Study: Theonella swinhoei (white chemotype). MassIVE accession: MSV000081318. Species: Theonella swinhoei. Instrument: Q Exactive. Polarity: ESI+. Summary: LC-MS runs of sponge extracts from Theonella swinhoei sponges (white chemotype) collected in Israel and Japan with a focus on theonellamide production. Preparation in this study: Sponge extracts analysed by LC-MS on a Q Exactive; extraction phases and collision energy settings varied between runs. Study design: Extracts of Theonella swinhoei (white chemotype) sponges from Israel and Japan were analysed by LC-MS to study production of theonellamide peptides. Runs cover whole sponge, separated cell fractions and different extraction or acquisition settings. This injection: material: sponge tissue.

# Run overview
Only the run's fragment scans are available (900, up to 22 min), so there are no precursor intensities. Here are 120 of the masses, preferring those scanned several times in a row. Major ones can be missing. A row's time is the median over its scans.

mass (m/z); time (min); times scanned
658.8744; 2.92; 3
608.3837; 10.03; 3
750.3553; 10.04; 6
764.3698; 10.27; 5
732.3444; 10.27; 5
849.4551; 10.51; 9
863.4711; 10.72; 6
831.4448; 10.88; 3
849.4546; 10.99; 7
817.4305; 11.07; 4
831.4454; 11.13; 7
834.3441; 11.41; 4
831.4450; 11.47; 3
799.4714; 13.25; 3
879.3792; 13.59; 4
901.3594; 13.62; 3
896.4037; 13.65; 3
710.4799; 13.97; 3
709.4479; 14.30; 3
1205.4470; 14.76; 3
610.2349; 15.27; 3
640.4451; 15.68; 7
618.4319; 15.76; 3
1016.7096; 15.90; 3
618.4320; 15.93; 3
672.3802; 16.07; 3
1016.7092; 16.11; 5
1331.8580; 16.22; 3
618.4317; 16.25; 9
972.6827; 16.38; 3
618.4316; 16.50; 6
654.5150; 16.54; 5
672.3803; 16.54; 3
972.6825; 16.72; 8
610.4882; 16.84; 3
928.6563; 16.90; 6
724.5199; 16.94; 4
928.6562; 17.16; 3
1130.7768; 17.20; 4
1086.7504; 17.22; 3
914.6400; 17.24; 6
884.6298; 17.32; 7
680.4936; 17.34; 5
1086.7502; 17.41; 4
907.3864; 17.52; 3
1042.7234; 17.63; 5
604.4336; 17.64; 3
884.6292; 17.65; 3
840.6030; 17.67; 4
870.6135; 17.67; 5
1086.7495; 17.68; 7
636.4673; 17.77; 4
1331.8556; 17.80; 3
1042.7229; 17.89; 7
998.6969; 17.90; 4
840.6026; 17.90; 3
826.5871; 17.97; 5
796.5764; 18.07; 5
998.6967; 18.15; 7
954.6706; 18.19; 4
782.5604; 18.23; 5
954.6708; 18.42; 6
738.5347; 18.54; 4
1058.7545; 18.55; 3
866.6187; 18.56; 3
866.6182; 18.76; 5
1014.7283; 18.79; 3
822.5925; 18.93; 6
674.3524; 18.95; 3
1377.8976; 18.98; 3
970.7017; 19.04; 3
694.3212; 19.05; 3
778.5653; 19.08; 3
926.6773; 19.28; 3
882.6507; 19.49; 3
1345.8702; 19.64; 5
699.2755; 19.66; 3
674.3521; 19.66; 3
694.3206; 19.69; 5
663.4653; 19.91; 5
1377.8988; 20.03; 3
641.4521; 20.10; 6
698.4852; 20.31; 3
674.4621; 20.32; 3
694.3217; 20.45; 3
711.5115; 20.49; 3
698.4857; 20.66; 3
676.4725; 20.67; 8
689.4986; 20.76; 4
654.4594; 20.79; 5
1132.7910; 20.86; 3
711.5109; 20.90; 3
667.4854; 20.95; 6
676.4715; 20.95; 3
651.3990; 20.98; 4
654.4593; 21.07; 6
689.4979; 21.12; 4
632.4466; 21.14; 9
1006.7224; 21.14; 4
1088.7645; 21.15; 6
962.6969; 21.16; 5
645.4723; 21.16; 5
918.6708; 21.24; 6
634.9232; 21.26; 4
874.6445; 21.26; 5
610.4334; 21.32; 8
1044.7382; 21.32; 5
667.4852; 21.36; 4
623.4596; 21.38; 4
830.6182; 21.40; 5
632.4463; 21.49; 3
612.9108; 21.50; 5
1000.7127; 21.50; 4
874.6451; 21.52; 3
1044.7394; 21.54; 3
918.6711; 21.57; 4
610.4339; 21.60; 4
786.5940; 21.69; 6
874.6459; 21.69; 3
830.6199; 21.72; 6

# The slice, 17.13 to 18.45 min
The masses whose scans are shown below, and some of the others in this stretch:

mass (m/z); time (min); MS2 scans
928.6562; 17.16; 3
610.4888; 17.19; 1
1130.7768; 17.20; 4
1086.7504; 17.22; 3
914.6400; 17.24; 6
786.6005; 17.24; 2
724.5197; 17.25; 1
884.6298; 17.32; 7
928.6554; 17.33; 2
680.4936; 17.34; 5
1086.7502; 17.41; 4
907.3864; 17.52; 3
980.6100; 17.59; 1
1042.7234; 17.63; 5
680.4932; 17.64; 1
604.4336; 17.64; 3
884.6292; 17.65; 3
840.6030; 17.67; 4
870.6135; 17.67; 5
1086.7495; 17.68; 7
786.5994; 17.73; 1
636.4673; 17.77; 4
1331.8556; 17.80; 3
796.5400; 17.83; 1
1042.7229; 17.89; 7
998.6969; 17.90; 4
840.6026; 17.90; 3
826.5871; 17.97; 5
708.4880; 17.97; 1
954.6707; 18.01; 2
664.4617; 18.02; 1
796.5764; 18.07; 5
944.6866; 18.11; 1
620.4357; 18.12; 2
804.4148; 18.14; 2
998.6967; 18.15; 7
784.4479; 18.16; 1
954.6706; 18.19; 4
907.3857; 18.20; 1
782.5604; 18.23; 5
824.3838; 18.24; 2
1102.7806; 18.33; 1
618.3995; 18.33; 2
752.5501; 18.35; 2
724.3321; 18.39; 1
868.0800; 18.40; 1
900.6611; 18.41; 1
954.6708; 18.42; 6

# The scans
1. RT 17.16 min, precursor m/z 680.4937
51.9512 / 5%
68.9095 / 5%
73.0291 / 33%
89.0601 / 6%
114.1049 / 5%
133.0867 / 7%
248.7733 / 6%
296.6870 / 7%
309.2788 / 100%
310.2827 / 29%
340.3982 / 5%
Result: Low-mass fragments fit 133.0867 C6H13O3+, 89.0601 C4H9O2+, 73.0291 C3H5O2+. No formula scored well. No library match.

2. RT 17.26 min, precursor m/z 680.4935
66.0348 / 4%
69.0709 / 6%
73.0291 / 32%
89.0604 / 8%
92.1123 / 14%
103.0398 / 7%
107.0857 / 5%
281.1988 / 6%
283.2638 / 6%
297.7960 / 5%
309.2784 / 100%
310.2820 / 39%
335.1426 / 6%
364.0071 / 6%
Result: Low-mass fragments fit 103.0398 C4H7O3+, 89.0604 C4H9O2+, 73.0291 C3H5O2+, 69.0709 C5H9+. No formula scored well. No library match.

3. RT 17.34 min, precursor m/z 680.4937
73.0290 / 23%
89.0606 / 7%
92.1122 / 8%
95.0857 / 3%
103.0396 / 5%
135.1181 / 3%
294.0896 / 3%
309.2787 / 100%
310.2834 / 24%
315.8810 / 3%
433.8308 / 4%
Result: Low-mass fragments fit 89.0606 C4H9O2+, 73.0290 C3H5O2+. No formula scored well. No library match.

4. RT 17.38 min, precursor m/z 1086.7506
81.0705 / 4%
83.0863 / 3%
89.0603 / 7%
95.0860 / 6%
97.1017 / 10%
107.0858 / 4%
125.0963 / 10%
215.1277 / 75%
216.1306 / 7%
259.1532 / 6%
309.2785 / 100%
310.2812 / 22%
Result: Low-mass fragments fit 97.1017 C7H13+, 95.0860 C7H11+, 89.0603 C4H9O2+. No formula scored well. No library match.

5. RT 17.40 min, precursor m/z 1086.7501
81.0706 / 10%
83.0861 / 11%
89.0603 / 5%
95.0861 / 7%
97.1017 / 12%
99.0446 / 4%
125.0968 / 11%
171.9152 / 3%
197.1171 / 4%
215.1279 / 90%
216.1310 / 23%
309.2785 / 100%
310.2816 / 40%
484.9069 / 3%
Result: Low-mass fragments fit 125.0968 C8H13O+, 97.1017 C7H13+, 95.0861 C7H11+, 89.0603 C4H9O2+, 83.0861 C6H11+, 81.0706 C6H9+. No formula scored well. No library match.

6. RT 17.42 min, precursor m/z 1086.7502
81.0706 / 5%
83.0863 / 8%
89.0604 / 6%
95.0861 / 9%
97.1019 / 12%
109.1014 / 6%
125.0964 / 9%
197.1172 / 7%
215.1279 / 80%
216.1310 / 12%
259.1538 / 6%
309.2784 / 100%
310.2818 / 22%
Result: Low-mass fragments fit 125.0964 C8H13O+, 109.1014 C8H13+, 97.1019 C7H13+, 95.0861 C7H11+, 89.0604 C4H9O2+, 83.0863 C6H11+, 81.0706 C6H9+. No formula scored well. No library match.

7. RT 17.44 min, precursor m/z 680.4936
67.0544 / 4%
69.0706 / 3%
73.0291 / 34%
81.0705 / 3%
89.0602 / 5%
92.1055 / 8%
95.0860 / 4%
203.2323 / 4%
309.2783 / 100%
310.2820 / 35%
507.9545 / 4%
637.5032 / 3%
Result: Low-mass fragments fit 89.0602 C4H9O2+, 73.0291 C3H5O2+. No formula scored well. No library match.

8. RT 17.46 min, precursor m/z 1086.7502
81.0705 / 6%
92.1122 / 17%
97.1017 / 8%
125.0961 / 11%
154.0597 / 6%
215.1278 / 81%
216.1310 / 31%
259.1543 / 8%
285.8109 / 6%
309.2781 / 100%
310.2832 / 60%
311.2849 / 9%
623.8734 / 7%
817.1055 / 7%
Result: Low-mass fragments fit 97.1017 C7H13+, 81.0705 C6H9+. No formula scored well. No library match.

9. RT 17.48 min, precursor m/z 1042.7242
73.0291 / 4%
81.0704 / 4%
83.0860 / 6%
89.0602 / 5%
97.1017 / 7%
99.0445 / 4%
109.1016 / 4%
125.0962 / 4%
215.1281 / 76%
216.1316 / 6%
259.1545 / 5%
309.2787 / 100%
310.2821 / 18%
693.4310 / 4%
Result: C53H104NO18+; most likely C53H100O18 as [M+NH4]+. No structure assigned.
Ranked candidates for C53H100O18 [M+NH4]+: CCCCCCCCC=CCCCCCCCC(=O)OCCOCCOCCOCCOCCOCCOCCOCCOCCOCCOCCOCCOCCOC(=O)CCCCCCCC(=O)O (in silico), p=0.19; not listed, p=0.81
Annotated peaks: 73.0291 C3H5O2+; 83.0860 C6H11+; 89.0602 C4H9O2+; 97.1017 C7H13+; 125.0962 C8H13O+; 215.1281 C11H19O4+; 259.1545 C13H23O5+; 309.2787 C20H37O2+

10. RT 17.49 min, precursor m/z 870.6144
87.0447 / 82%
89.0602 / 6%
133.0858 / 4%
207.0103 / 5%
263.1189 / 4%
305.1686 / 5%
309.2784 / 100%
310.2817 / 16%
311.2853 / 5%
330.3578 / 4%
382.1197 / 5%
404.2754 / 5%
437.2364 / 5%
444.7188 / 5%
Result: Low-mass fragments fit 89.0602 C4H9O2+, 87.0447 C4H7O2+. No formula scored well. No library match.

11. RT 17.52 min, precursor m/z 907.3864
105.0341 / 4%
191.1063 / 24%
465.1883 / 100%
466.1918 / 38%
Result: Tentative composition C50H60NaO14+.
Annotated peaks: 105.0341 C7H5O+

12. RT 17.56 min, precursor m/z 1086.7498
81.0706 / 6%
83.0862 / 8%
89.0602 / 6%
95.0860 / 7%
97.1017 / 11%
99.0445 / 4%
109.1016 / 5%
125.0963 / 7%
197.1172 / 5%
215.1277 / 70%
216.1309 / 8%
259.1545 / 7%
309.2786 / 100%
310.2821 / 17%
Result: Low-mass fragments fit 125.0963 C8H13O+, 97.1017 C7H13+, 95.0860 C7H11+, 89.0602 C4H9O2+, 83.0862 C6H11+, 81.0706 C6H9+. No formula scored well. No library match.

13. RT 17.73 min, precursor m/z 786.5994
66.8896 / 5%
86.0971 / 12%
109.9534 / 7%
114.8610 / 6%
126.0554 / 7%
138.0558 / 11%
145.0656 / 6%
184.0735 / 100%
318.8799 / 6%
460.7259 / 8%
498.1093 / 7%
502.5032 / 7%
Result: Lipid: PC 36:2 (C44H84NO8P, [M+H]+).
Annotated peaks: 86.0971 C5H12N+; 126.0554 C6H8NO2+; 138.0558 C7H8NO2+; 145.0656 C10H9O+; 184.0735 C5H15NO4P+

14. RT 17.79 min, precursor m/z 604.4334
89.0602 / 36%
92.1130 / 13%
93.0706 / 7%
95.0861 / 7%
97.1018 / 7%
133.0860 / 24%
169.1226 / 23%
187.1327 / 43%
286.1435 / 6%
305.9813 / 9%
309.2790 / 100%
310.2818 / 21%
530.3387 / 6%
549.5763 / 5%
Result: Low-mass fragments fit 97.1018 C7H13+, 95.0861 C7H11+, 93.0706 C7H9+, 89.0602 C4H9O2+. No formula scored well. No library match.

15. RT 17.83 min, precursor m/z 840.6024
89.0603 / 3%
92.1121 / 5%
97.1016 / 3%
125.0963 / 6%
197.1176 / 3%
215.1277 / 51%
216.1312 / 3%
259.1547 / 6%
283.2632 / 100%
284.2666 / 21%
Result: C43H86NO14+; most likely C43H82O14 as [M+NH4]+. No structure assigned.
Ranked candidates for C43H82O14 [M+NH4]+: CCCCCCCCCCCCCCCC(=O)OCCOCCOCCOCCOCCOCCOCCOCCOCCOC(=O)CCCCCCCC(=O)O (in silico), p=0.17; not listed, p=0.83
Annotated peaks: 125.0963 C8H13O+; 215.1277 C11H19O4+; 259.1547 C13H23O5+; 283.2632 C18H35O2+

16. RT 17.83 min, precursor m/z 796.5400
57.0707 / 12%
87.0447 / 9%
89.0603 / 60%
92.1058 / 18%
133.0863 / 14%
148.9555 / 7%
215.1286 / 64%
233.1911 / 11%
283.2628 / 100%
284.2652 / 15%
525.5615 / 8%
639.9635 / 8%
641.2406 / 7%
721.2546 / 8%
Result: Low-mass fragments fit 133.0863 C6H13O3+, 89.0603 C4H9O2+, 87.0447 C4H7O2+, 57.0707 C4H9+. No formula scored well. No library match.

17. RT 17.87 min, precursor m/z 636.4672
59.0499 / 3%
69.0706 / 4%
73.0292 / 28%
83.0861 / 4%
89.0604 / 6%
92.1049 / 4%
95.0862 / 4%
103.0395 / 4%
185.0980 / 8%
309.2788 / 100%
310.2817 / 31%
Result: Low-mass fragments fit 89.0604 C4H9O2+, 73.0292 C3H5O2+. No formula scored well. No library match.

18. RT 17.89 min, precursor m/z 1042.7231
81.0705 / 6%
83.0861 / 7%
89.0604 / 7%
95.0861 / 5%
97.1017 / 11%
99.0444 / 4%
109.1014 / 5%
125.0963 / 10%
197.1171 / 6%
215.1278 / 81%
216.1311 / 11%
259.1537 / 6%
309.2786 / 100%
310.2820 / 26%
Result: C53H104NO18+; most likely C53H100O18 as [M+NH4]+. No structure assigned.

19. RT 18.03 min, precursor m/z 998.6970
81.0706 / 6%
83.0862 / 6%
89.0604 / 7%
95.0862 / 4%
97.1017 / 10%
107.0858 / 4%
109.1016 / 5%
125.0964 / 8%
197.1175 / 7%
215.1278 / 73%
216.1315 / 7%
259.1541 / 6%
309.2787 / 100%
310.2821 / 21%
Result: C51H100NO17+; most likely C51H96O17 as [M+NH4]+. No structure assigned.
Ranked candidates for C51H96O17 [M+NH4]+: CCCCCCCCC=CCCCCCCCC(=O)OCCOCCOCCOCCOCCOCCOCCOCCOCCOCCOCCOCCOC(=O)CCCCCCCC(=O)O (in silico), p=0.19; not listed, p=0.81
Annotated peaks: 81.0706 C6H9+; 83.0862 C6H11+; 89.0604 C4H9O2+; 95.0862 C7H11+; 97.1017 C7H13+; 109.1016 C8H13+; 125.0964 C8H13O+; 197.1175 C11H17O3+; 215.1278 C11H19O4+; 259.1541 C13H23O5+; 309.2787 C20H37O2+

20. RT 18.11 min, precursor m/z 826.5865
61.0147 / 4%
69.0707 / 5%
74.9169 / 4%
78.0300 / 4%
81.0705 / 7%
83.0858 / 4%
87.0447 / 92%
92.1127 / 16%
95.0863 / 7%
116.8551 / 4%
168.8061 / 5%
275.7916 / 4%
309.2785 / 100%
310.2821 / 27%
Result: Low-mass fragments fit 95.0863 C7H11+, 87.0447 C4H7O2+, 81.0705 C6H9+. No formula scored well. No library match.

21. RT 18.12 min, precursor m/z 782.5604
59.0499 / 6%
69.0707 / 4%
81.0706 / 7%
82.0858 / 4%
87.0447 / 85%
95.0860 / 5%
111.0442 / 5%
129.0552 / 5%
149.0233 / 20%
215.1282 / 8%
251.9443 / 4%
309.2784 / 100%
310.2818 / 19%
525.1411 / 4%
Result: Low-mass fragments fit 87.0447 C4H7O2+, 81.0706 C6H9+, 59.0499 C3H7O+. No formula scored well. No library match.

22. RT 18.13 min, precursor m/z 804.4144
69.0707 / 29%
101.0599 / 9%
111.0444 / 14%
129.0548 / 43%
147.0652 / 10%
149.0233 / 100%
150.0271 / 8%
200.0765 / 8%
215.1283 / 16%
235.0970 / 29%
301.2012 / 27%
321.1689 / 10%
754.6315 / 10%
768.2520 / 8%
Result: Low-mass fragments fit 111.0444 C6H7O2+, 101.0599 C5H9O2+, 69.0707 C5H9+. No formula scored well. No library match.

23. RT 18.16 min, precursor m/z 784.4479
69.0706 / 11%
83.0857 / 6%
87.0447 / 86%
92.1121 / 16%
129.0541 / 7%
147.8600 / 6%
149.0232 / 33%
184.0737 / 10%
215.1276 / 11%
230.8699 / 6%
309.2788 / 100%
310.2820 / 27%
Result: Low-mass fragments fit 87.0447 C4H7O2+, 83.0857 C6H11+, 69.0706 C5H9+. No formula scored well. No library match.

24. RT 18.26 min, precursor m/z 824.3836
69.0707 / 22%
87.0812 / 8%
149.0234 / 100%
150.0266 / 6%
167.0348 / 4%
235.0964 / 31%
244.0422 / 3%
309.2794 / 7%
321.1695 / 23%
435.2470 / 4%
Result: C44H58NO14+; most likely C44H54O14 as [M+NH4]+. No structure assigned.
Annotated peaks: 69.0707 C5H9+; 87.0812 C5H11O+; 149.0234 C8H5O3+; 235.0964 C13H15O4+; 309.2794 C20H37O2+; 321.1695 C18H25O5+

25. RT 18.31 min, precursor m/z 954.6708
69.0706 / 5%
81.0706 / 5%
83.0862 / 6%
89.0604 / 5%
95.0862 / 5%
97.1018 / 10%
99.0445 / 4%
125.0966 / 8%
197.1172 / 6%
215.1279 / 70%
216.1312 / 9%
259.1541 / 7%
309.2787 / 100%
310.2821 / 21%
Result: C49H96NO16+; most likely C49H92O16 as [M+NH4]+. No structure assigned.
Ranked candidates for C49H92O16 [M+NH4]+: CCCCCCCCC=CCCCCCCCC(=O)OCCOCCOCCOCCOCCOCCOCCOCCOCCOCCOCCOC(=O)CCCCCCCC(=O)O (in silico), p=0.19; not listed, p=0.81
Annotated peaks: 69.0706 C5H9+; 81.0706 C6H9+; 83.0862 C6H11+; 89.0604 C4H9O2+; 95.0862 C7H11+; 97.1018 C7H13+; 99.0445 C5H7O2+; 125.0966 C8H13O+; 197.1172 C11H17O3+; 215.1279 C11H19O4+; 259.1541 C13H23O5+; 309.2787 C20H37O2+

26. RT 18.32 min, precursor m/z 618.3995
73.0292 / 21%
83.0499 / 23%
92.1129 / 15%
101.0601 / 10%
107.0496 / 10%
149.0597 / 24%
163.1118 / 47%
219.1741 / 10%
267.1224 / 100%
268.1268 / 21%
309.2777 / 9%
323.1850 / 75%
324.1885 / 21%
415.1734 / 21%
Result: Tentative composition C35H56NO8+.

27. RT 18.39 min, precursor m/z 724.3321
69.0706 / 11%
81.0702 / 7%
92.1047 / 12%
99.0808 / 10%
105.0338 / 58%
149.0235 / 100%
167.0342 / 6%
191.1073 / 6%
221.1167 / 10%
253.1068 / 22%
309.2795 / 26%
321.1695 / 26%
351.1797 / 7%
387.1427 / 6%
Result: Low-mass fragments fit 99.0808 C6H11O+, 81.0702 C6H9+, 69.0706 C5H9+. No formula scored well. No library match.

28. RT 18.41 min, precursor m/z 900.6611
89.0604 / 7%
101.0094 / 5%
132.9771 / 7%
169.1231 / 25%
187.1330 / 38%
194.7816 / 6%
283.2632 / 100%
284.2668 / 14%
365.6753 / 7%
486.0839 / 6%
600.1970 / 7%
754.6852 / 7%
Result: Low-mass fragments fit 169.1231 C10H17O2+, 89.0604 C4H9O2+. No formula scored well. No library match.

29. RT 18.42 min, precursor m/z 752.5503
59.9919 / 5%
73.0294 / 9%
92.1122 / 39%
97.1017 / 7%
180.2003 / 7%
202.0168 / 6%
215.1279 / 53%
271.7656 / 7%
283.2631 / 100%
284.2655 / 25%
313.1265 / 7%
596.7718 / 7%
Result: Low-mass fragments fit 97.1017 C7H13+, 73.0294 C3H5O2+. No formula scored well. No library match.

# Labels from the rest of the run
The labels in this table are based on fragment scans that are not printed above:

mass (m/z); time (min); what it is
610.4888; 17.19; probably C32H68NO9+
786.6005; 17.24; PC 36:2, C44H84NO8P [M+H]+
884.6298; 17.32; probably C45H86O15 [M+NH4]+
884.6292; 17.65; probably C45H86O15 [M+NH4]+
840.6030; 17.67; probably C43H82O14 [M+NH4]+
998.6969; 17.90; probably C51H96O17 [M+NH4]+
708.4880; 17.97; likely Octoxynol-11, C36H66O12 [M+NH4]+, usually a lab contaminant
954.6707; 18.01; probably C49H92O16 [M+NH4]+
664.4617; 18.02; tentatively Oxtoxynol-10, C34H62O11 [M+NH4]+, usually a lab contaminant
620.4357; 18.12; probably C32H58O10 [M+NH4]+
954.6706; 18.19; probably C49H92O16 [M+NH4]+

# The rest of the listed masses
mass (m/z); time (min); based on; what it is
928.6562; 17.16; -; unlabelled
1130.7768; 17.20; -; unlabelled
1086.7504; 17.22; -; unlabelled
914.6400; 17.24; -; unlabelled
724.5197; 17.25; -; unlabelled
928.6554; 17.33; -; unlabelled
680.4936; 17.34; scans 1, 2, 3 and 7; unlabelled
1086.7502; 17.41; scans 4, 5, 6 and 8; unlabelled
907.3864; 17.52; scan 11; tentatively C50H60NaO14+
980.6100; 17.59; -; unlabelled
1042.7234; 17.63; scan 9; probably C53H100O18 [M+NH4]+
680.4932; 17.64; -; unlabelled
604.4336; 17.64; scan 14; unlabelled
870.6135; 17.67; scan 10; unlabelled
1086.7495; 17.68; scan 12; unlabelled
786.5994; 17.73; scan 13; PC 36:2, C44H84NO8P [M+H]+
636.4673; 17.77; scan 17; unlabelled
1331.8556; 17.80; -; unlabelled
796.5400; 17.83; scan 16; unlabelled
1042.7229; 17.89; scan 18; probably C53H100O18 [M+NH4]+
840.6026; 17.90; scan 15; probably C43H82O14 [M+NH4]+
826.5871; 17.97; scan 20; unlabelled
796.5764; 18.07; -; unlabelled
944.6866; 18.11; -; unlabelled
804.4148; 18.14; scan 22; unlabelled
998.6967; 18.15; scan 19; probably C51H96O17 [M+NH4]+
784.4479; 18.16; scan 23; unlabelled
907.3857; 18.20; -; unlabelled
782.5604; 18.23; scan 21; unlabelled
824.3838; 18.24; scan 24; probably C44H54O14 [M+NH4]+
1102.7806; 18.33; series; probably a PEG-type polymer or detergent, one of a series with steps of C2H4O
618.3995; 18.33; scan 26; tentatively C35H56NO8+
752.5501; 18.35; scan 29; unlabelled
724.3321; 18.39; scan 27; unlabelled
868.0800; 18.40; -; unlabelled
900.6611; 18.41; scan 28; unlabelled
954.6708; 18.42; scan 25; probably C49H92O16 [M+NH4]+